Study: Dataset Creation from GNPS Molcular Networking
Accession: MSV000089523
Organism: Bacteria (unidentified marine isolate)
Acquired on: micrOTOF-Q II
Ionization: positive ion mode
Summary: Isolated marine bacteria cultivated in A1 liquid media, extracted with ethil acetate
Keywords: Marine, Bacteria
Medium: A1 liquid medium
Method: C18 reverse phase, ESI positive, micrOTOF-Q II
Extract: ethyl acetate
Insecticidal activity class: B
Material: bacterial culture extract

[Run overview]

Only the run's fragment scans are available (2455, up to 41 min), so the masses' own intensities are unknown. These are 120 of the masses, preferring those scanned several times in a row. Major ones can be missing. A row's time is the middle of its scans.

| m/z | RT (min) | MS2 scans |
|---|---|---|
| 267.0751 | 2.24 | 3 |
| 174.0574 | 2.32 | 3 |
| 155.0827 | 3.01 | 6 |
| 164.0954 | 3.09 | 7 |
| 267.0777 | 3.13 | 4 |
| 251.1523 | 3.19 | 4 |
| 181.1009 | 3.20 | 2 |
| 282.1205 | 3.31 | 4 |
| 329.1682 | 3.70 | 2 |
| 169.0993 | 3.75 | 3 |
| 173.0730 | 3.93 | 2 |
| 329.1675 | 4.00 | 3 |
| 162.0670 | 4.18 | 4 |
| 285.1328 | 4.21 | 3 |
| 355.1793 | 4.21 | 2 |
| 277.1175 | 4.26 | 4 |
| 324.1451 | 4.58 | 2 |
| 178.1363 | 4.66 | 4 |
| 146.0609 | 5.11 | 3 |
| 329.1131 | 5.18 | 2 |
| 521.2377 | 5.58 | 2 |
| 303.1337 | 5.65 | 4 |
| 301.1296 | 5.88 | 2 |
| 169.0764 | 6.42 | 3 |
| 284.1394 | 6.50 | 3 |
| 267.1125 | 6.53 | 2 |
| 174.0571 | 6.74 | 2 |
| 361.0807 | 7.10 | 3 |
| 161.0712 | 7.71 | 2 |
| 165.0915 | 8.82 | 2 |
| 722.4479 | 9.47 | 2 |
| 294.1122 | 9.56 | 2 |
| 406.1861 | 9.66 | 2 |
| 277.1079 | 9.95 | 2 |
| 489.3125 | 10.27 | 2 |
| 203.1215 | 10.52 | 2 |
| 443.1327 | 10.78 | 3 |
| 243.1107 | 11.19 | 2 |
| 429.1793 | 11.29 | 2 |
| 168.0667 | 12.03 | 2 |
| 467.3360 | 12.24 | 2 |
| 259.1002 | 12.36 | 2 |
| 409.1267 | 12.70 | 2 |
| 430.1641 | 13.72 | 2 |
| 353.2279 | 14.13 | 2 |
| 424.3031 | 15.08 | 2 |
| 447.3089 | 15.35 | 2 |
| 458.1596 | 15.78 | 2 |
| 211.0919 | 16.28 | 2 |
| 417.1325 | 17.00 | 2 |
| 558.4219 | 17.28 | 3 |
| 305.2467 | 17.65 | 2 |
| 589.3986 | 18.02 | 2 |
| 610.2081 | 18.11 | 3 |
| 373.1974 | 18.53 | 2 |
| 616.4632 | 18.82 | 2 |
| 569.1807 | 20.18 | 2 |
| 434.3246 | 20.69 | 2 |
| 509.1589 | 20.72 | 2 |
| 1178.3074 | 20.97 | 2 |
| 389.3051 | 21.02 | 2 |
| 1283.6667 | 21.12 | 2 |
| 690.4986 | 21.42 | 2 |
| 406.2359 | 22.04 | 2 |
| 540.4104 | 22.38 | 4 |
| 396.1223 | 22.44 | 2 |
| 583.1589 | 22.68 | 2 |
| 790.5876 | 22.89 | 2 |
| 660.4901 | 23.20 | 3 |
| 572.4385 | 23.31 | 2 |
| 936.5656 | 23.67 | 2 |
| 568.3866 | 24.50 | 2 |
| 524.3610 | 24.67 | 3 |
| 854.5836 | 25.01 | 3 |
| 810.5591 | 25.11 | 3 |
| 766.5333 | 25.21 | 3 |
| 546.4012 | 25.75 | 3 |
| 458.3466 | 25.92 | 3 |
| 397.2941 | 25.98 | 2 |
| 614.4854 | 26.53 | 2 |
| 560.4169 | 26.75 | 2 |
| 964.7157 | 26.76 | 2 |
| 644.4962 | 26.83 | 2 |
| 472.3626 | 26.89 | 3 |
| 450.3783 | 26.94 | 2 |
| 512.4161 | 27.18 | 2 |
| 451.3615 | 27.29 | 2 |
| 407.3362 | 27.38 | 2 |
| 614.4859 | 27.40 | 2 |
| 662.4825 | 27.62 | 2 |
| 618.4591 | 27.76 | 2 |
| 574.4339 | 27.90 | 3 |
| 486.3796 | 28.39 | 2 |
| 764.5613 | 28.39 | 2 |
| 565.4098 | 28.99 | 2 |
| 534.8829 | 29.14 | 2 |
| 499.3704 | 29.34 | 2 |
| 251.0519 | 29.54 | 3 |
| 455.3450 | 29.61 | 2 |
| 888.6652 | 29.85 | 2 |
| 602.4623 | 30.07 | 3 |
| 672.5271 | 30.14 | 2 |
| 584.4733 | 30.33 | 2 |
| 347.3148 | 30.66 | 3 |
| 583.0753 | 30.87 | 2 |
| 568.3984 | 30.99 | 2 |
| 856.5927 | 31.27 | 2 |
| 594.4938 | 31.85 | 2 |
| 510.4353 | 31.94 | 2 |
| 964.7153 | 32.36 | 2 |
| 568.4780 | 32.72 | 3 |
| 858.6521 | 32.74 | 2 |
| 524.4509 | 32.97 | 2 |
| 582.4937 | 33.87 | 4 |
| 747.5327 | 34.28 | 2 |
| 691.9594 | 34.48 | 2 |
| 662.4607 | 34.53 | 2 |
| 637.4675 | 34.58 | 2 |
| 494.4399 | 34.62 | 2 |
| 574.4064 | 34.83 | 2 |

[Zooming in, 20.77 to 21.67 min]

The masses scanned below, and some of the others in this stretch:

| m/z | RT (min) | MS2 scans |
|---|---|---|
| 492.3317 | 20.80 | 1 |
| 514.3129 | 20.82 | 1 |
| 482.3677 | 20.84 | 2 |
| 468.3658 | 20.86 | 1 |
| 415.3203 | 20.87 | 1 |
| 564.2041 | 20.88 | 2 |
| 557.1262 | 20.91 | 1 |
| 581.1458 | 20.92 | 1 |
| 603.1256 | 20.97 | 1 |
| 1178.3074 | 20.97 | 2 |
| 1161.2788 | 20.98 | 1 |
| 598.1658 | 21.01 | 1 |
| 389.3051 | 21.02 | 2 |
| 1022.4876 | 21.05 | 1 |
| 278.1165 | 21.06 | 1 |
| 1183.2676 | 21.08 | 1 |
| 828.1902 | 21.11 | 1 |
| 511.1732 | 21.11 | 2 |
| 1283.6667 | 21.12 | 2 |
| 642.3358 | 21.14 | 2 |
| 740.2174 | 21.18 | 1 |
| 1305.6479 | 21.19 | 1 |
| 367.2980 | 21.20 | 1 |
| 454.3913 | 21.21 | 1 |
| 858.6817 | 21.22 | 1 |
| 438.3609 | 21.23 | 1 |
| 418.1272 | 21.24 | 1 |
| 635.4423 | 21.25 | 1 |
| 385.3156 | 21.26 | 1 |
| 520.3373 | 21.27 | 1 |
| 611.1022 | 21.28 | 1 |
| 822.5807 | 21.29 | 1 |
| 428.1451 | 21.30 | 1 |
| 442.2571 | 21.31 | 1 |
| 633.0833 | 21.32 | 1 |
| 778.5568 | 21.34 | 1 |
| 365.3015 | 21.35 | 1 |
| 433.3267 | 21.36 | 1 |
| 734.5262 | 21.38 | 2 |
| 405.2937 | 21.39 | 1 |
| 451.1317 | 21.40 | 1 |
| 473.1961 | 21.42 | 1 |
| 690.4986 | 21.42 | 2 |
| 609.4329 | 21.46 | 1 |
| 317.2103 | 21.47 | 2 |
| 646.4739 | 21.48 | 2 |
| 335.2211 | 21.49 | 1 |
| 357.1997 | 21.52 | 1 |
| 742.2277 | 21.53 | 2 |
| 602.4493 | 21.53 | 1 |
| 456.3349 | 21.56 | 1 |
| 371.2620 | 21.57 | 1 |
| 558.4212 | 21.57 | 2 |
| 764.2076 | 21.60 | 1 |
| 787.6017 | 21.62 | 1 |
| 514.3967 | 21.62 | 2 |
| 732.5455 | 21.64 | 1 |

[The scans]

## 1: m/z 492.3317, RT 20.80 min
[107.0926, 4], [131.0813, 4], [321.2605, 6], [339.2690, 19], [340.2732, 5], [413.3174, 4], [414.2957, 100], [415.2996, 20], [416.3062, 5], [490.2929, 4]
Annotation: Composition C28H46NO6+; not identified further. Likely class: Steroids and steroid derivatives.
Peak formulas, by exact mass:
  321.2605 C17H37O5+
  339.2690 C24H35O+

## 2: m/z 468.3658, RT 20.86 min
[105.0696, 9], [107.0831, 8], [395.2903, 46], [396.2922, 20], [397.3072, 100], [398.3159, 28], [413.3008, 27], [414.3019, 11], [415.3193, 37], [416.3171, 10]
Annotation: Tentatively trihydroxycholestanoic acid, CC(CCCC(C)C1CCC2C3C(O)CC4CC(O)CCC4(C)C3CC(O)C12C)C(=O)O or a related isomer (C27H46O5, [M+NH4]+). Likely class: Steroids and steroid derivatives.
Peak formulas, by exact mass:
  105.0696 C8H9+
  397.3072 C27H41O2+
  415.3193 C27H43O3+
  416.3171 C26H42NO3+

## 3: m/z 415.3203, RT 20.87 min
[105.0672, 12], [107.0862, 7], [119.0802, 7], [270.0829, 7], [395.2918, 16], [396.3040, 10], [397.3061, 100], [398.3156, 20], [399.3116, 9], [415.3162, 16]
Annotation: Elutes with scan 2, and together they fit one molecule, C27H46O5, as [M+NH4]+ there and [M+H-2H2O]+ here. So this ion is probably C27H43O3+.
Peak formulas, by exact mass:
  107.0862 C8H11+
  397.3061 C27H41O2+
  415.3162 C27H43O3+ (precursor)

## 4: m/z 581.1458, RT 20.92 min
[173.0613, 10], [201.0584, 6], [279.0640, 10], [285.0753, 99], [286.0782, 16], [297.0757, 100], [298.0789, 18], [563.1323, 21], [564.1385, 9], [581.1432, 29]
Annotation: [M+H]+ of C33H24O10; best candidate, uncertain: Cc1cc(=O)c2c(Cc3cc(O)c(Cc4c(O)cc(Cc5cccc6oc(C)cc(=O)c56)oc4=O)c(=O)o3)cccc2o1.
Peak formulas, by exact mass:
  279.0640 C17H11O4+
  285.0753 C16H13O5+
  297.0757 C17H13O5+
  563.1323 C33H23O9+
  581.1432 C33H25O10+ (precursor)
Ranked candidates:
  Cc1cc(=O)c2c(Cc3cc(O)c(Cc4c(O)cc(Cc5cccc6oc(C)cc(=O)c56)oc4=O)c(=O)o3)cccc2o1 as [M+H]+ 62%
  Cc1cc(=O)c2c(Cc3cc(O)c(Cc4c(O)cc(Cc5cccc6c5C(=O)CC(C)(O)O6)oc4=O)c(=O)o3)cccc2o1 as [M+H-H2O]+ 9%
  not listed 29%

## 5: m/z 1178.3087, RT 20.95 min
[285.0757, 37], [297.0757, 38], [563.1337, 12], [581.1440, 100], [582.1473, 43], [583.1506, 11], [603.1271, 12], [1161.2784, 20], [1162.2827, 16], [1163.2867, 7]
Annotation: Appears at about the same time as scan 4, and the two masses fit one molecule, C33H24O10, as [M+H]+ there and [2M+NH4]+ here. The ion is then C66H52NO20+.

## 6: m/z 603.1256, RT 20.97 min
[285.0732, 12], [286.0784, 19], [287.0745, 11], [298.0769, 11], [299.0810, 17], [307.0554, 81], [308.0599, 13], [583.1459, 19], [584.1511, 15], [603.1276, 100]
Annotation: Appears at about the same time as scan 4, and together they fit one molecule, C33H24O10, as [M+H]+ there and [M+Na]+ here. [M+Na]+ of C33H24O10; best candidate, uncertain: Cc1cc(=O)c2c(Cc3cc(O)c(Cc4c(O)cc(Cc5cccc6oc(C)cc(=O)c56)oc4=O)c(=O)o3)cccc2o1. Another ion of the same compound would help confirm this.

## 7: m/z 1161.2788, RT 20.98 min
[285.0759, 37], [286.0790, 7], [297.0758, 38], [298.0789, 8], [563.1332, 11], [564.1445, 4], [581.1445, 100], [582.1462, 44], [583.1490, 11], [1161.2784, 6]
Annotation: Appears at about the same time as scan 4, and together they fit one molecule, C33H24O10, as [M+H]+ there and [2M+H]+ here. The ion is then C66H49O20+.

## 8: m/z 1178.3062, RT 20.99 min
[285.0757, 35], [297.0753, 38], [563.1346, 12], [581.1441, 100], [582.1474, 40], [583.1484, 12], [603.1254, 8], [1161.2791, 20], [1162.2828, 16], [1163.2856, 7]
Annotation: Comes out with scan 4, and the two masses fit one molecule, C33H24O10, as [M+H]+ there and [2M+NH4]+ here. That would make the ion C66H52NO20+.

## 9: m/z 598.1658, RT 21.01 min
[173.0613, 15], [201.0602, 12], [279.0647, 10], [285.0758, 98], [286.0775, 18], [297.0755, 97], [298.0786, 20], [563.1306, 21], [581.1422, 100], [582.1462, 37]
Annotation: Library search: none. Ranked ion formulas (unconfirmed): C28H28N3O12+ 0.24.

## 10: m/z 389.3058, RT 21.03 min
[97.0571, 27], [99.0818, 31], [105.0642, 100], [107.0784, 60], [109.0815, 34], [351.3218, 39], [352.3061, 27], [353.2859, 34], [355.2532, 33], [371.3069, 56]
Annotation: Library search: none. No confident formula. By mass alone: 105.0642 C3H9N2O2+.

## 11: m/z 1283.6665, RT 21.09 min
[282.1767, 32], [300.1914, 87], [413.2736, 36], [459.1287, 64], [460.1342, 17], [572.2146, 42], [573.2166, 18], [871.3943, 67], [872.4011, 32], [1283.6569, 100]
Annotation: Tentatively Actinomycin Pip 2, Cc1c2oc3c(C)ccc(C(=O)NC4C(O)=NC(C(C)C)C(=O)N5CCCCC5C(=O)N(C)CC(=O)N(C)C(C(C)C)C(=O)OC4C)c3nc-2c(C(=O)NC2C(O)=NC(C(C)C)C(=O)N3CCCCC3C(=O)N(C)CC(=O)N(C)C(C(C)C)C(=O)OC2C)c(N)c1=O or a related isomer (C64H90N12O16, [M+H]+). Likely class: Peptidomimetics.

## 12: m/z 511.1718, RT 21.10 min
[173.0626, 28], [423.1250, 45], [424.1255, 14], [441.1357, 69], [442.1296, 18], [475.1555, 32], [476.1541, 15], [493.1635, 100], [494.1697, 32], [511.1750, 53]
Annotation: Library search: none. Ranked ion formulas (unconfirmed): C23H27F3N4O4P+ 0.10.

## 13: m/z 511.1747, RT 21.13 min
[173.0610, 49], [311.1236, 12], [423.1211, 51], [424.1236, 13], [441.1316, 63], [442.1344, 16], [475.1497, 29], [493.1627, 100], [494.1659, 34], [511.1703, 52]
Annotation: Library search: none. Ranked ion formulas (unconfirmed): C23H31N2O9S+ 0.13. Mass differences fit H2O to 493.1627, 2 H2O to 475.1497.

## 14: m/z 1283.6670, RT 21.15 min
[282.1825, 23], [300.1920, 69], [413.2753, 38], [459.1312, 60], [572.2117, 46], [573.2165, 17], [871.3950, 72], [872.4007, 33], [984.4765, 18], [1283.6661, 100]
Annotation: Tentatively Actinomycin Pip 2, Cc1c2oc3c(C)ccc(C(=O)NC4C(O)=NC(C(C)C)C(=O)N5CCCCC5C(=O)N(C)CC(=O)N(C)C(C(C)C)C(=O)OC4C)c3nc-2c(C(=O)NC2C(O)=NC(C(C)C)C(=O)N3CCCCC3C(=O)N(C)CC(=O)N(C)C(C(C)C)C(=O)OC2C)c(N)c1=O or a related isomer (C64H90N12O16, [M+H]+). Likely class: Peptidomimetics.

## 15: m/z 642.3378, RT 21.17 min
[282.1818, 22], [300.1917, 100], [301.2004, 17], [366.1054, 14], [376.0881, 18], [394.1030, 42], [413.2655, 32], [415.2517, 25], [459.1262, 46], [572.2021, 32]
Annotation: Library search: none. Ranked ion formulas (unconfirmed): C32H53NO10P+ 0.09.

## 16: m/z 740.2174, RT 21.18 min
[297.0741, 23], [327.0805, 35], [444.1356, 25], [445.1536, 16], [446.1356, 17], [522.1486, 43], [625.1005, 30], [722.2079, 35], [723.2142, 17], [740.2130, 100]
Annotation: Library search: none. Ranked ion formulas (unconfirmed): C29H43NO19P+ 0.90. The first would be C29H42NO19P as [M+H]+. Assuming C29H43NO19P+: assigned product ions: 722.2079 C29H41NO18P+, 445.1536 C16H29O14+. Mass differences fit H2O to 722.2079.

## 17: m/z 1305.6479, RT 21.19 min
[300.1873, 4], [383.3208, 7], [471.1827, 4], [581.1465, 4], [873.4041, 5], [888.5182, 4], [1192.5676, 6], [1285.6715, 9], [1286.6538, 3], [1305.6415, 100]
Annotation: Appears at about the same time as scan 11, and the two masses fit one molecule, C64H90N12O16, as [M+H]+ there and [M+Na]+ here. The ion is then C64H90N12NaO16+.

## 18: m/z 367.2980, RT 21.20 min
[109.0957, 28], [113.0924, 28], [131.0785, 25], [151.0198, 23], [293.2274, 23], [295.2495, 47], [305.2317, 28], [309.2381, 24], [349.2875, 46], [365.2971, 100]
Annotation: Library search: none. No confident formula. Mass differences fit H2O to 349.2875.

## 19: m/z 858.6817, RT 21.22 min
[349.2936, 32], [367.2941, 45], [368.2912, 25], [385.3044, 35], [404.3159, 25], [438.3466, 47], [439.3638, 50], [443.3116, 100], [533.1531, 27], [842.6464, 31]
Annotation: C52H92NO8+; most likely C26H44O4 as [2M+NH4]+. No structure assigned. Likely class: Steroids and steroid derivatives. Another ion of the same compound would help confirm this.
Peak formulas, by exact mass:
  349.2936 C19H41O5+
  367.2941 C26H39O+
  368.2912 C25H38NO+
  385.3044 C26H41O2+
  404.3159 C25H42NO3+
  443.3116 C28H43O4+
  842.6464 C51H88NO8+

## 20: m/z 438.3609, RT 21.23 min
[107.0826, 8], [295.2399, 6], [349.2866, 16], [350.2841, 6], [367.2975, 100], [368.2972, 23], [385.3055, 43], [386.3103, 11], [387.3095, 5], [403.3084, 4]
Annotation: Comes out with scan 19, and the two masses fit one molecule, C26H44O4, as [2M+NH4]+ there and [M+NH4]+ here. The ion is then C26H48NO4+.
Peak formulas, by exact mass:
  349.2866 C26H37+
  350.2841 C25H36N+
  367.2975 C26H39O+
  385.3055 C26H41O2+
Ranked candidates for C26H44O4 [M+NH4]+:
  CCC(=O)CCC(C)C1CCC2C3C(O)CC4CC(O)CCC4(C)C3CC(O)C12C 18%
  CC(CCCC(C)(C)O)C1CCC2C(=CC=C3CC(O)C(O)C(O)C3)CCCC21C 3%
  not listed 79%

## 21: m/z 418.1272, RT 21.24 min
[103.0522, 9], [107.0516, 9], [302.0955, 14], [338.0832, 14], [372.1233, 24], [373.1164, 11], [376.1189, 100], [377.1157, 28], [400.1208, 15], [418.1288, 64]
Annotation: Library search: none. Ranked ion formulas (unconfirmed): C16H24N3O8S+ 0.27.

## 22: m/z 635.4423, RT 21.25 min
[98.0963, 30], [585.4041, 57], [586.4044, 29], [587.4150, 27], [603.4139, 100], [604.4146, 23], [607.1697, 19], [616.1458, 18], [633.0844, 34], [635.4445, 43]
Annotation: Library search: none. No confident formula. Mass differences fit CH4O to 603.4139. By mass alone: 98.0963 C6H12N+.

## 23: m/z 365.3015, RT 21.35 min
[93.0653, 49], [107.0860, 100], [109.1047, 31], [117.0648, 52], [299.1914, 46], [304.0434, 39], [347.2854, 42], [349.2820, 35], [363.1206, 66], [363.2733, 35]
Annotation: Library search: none. No confident formula. By mass alone: 107.0860 C8H11+.

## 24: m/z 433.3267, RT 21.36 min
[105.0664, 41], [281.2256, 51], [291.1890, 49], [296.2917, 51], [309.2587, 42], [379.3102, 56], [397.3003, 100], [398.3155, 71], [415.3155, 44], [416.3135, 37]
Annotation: Best ion formula, uncertain: C27H45O4+. The call may need more than this one scan. Much of the strong signal is not assigned to this ion.

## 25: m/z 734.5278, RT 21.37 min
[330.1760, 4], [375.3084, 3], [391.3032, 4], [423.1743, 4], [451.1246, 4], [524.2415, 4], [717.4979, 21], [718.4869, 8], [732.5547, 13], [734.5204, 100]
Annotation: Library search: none. No confident formula. Mass differences fit NH3 to 717.4979.

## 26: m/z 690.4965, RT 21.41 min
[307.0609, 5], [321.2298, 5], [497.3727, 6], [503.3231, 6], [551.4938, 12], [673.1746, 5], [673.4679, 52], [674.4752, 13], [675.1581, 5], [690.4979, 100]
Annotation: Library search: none. Ranked ion formulas (unconfirmed): C32H74N3O8P2+ 0.17. Mass differences fit NH3 to 673.4679.

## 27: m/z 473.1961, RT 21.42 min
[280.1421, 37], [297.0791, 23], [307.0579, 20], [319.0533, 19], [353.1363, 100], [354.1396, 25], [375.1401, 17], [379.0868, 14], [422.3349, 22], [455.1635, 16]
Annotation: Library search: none. No confident formula.

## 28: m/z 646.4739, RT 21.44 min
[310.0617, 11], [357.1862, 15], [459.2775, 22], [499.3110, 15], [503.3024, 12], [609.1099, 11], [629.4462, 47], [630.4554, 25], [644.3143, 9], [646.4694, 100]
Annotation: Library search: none. No confident formula. Mass differences fit NH3 to 629.4462.

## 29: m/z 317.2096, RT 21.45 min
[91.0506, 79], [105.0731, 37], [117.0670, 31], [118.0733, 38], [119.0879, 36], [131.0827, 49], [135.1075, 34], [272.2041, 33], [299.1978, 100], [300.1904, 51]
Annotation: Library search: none. No confident formula. Mass differences fit H2O to 299.1978.

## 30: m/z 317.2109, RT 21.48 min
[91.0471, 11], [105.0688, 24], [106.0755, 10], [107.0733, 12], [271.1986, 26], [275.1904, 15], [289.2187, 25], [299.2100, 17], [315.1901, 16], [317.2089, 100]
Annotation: Best ion formula, uncertain: C20H29O3+.

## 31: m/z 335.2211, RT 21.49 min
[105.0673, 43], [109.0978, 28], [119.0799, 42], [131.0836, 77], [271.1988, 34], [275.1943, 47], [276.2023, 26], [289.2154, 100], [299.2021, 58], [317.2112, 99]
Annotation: C20H31O4+; most likely C20H30O4 as [M+H]+. No structure assigned. Much of the strong signal is not assigned to this ion.

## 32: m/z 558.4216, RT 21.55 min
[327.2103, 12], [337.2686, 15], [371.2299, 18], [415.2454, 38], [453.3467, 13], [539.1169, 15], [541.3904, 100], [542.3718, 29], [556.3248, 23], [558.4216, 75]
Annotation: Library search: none. No confident formula. Mass differences fit NH3 to 541.3904.

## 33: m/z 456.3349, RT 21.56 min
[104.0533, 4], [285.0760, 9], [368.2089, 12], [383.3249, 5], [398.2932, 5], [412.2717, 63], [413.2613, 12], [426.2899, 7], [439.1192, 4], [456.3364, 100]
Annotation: Likely ethyl violet, CCN(CC)c1ccc(C(=C2C=CC(=[N+](CC)CC)C=C2)c2ccc(N(CC)CC)cc2)cc1 (C31H42N3, [M]+).
Peak formulas, by exact mass:
  412.2717 C28H34N3+
  426.2899 C29H36N3+
  456.3364 C31H42N3+ (precursor)
Ranked candidates for C31H42N3 [M]+:
  ethyl violet, CCN(CC)c1ccc(C(=C2C=CC(=[N+](CC)CC)C=C2)c2ccc(N(CC)CC)cc2)cc1 83%
  not listed 17%

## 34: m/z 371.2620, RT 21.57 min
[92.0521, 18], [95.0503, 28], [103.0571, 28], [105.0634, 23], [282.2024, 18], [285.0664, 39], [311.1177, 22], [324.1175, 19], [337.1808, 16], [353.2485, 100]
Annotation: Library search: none. No confident formula. Mass differences fit H2O to 353.2485. By mass alone: 95.0503 C6H7O+.

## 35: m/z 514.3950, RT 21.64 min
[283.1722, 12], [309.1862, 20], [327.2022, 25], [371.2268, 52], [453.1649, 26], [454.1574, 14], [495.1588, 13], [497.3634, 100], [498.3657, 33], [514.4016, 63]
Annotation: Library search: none. No confident formula. Mass differences fit NH3 to 497.3634.

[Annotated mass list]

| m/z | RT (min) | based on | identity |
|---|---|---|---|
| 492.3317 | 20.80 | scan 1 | C28H46NO6+ |
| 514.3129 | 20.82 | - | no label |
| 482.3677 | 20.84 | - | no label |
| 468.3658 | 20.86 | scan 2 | tentatively trihydroxycholestanoic acid or an isomer, C27H46O5 [M+NH4]+ |
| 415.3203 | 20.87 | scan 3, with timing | probably [M+H-2H2O]+ of the molecule that gives 468.3658 (tentatively trihydroxycholestanoic acid or an isomer) |
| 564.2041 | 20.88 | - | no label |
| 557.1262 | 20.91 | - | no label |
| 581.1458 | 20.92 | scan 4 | tentatively Cc1cc(=O)c2c(Cc3cc(O)c(Cc4c(O)cc(Cc5cccc6oc(C)cc(=O)c56)oc4=O)c(=O)o3)cccc2o1, C33H24O10 [M+H]+ |
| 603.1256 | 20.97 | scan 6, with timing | probably [M+Na]+ of the molecule that gives 581.1458 (C33H24O10) |
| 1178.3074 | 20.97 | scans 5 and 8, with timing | probably [2M+NH4]+ of the molecule that gives 581.1458 (C33H24O10) |
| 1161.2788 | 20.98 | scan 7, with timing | probably [2M+H]+ of the molecule that gives 581.1458 (C33H24O10) |
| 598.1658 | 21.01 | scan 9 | no label |
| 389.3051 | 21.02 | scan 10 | no label |
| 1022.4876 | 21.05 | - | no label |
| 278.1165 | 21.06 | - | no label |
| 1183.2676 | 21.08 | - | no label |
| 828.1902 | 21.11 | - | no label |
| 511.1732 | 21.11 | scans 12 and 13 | no label |
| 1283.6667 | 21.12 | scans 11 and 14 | tentatively Actinomycin Pip 2 or an isomer, C64H90N12O16 [M+H]+ |
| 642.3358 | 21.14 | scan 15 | no label |
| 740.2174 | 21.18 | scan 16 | no label |
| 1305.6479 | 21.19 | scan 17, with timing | probably [M+Na]+ of the molecule that gives 1283.6667 (tentatively Actinomycin Pip 2 or an isomer) |
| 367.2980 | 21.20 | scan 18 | no label |
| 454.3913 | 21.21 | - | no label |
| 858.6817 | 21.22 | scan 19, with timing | probably [2M+NH4]+ of the molecule that gives 438.3609 (C26H44O4) |
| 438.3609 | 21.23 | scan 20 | probably C26H44O4 [M+NH4]+ |
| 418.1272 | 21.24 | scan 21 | no label |
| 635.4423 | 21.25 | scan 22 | no label |
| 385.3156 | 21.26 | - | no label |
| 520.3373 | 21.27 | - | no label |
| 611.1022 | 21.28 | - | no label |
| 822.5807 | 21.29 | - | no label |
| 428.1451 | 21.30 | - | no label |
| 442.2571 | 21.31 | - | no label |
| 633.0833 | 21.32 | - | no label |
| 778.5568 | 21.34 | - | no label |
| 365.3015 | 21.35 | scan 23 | no label |
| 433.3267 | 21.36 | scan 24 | tentatively C27H45O4+ (the spectrum may be mixed) |
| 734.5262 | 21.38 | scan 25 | no label |
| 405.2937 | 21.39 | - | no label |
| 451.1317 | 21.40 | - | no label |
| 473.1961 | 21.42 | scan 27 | no label |
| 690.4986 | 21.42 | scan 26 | no label |
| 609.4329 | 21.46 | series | likely a PEG-type polymer or detergent, one of a series 44.026 Da apart in neutral mass |
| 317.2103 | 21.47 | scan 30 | tentatively C20H29O3+ |
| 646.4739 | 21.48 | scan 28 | no label |
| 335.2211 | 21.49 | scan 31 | probably C20H30O4 [M+H]+ (the spectrum may be mixed) |
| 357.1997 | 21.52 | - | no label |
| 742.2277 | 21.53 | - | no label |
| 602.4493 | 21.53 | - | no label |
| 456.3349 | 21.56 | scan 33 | likely ethyl violet, C31H42N3 [M]+, usually a lab contaminant |
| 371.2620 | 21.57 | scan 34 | no label |
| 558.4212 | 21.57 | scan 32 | no label |
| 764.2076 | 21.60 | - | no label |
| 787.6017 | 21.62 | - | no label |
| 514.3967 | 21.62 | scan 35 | no label |
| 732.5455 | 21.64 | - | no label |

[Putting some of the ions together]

- At 20.86 min, 2 masses probably come from one molecule, tentatively trihydroxycholestanoic acid or an isomer (C27H46O5): 468.3658 [M+NH4]+ and 415.3203 [M+H-2H2O]+.
- At 20.92 min, 4 masses probably come from one molecule, tentatively Cc1cc(=O)c2c(Cc3cc(O)c(Cc4c(O)cc(Cc5cccc6oc(C)cc(=O)c56)oc4=O)c(=O)o3)cccc2o1 (C33H24O10): 581.1458 [M+H]+, 603.1256 [M+Na]+, 1161.2788 [2M+H]+ and 1178.3074 [2M+NH4]+.
- At 21.12 min, 2 masses probably come from one molecule, tentatively Actinomycin Pip 2 or an isomer (C64H90N12O16): 1283.6667 [M+H]+ and 1305.6479 [M+Na]+.
- At 21.23 min, 2 masses probably come from one molecule, C26H44O4: 438.3609 [M+NH4]+ and 858.6817 [2M+NH4]+.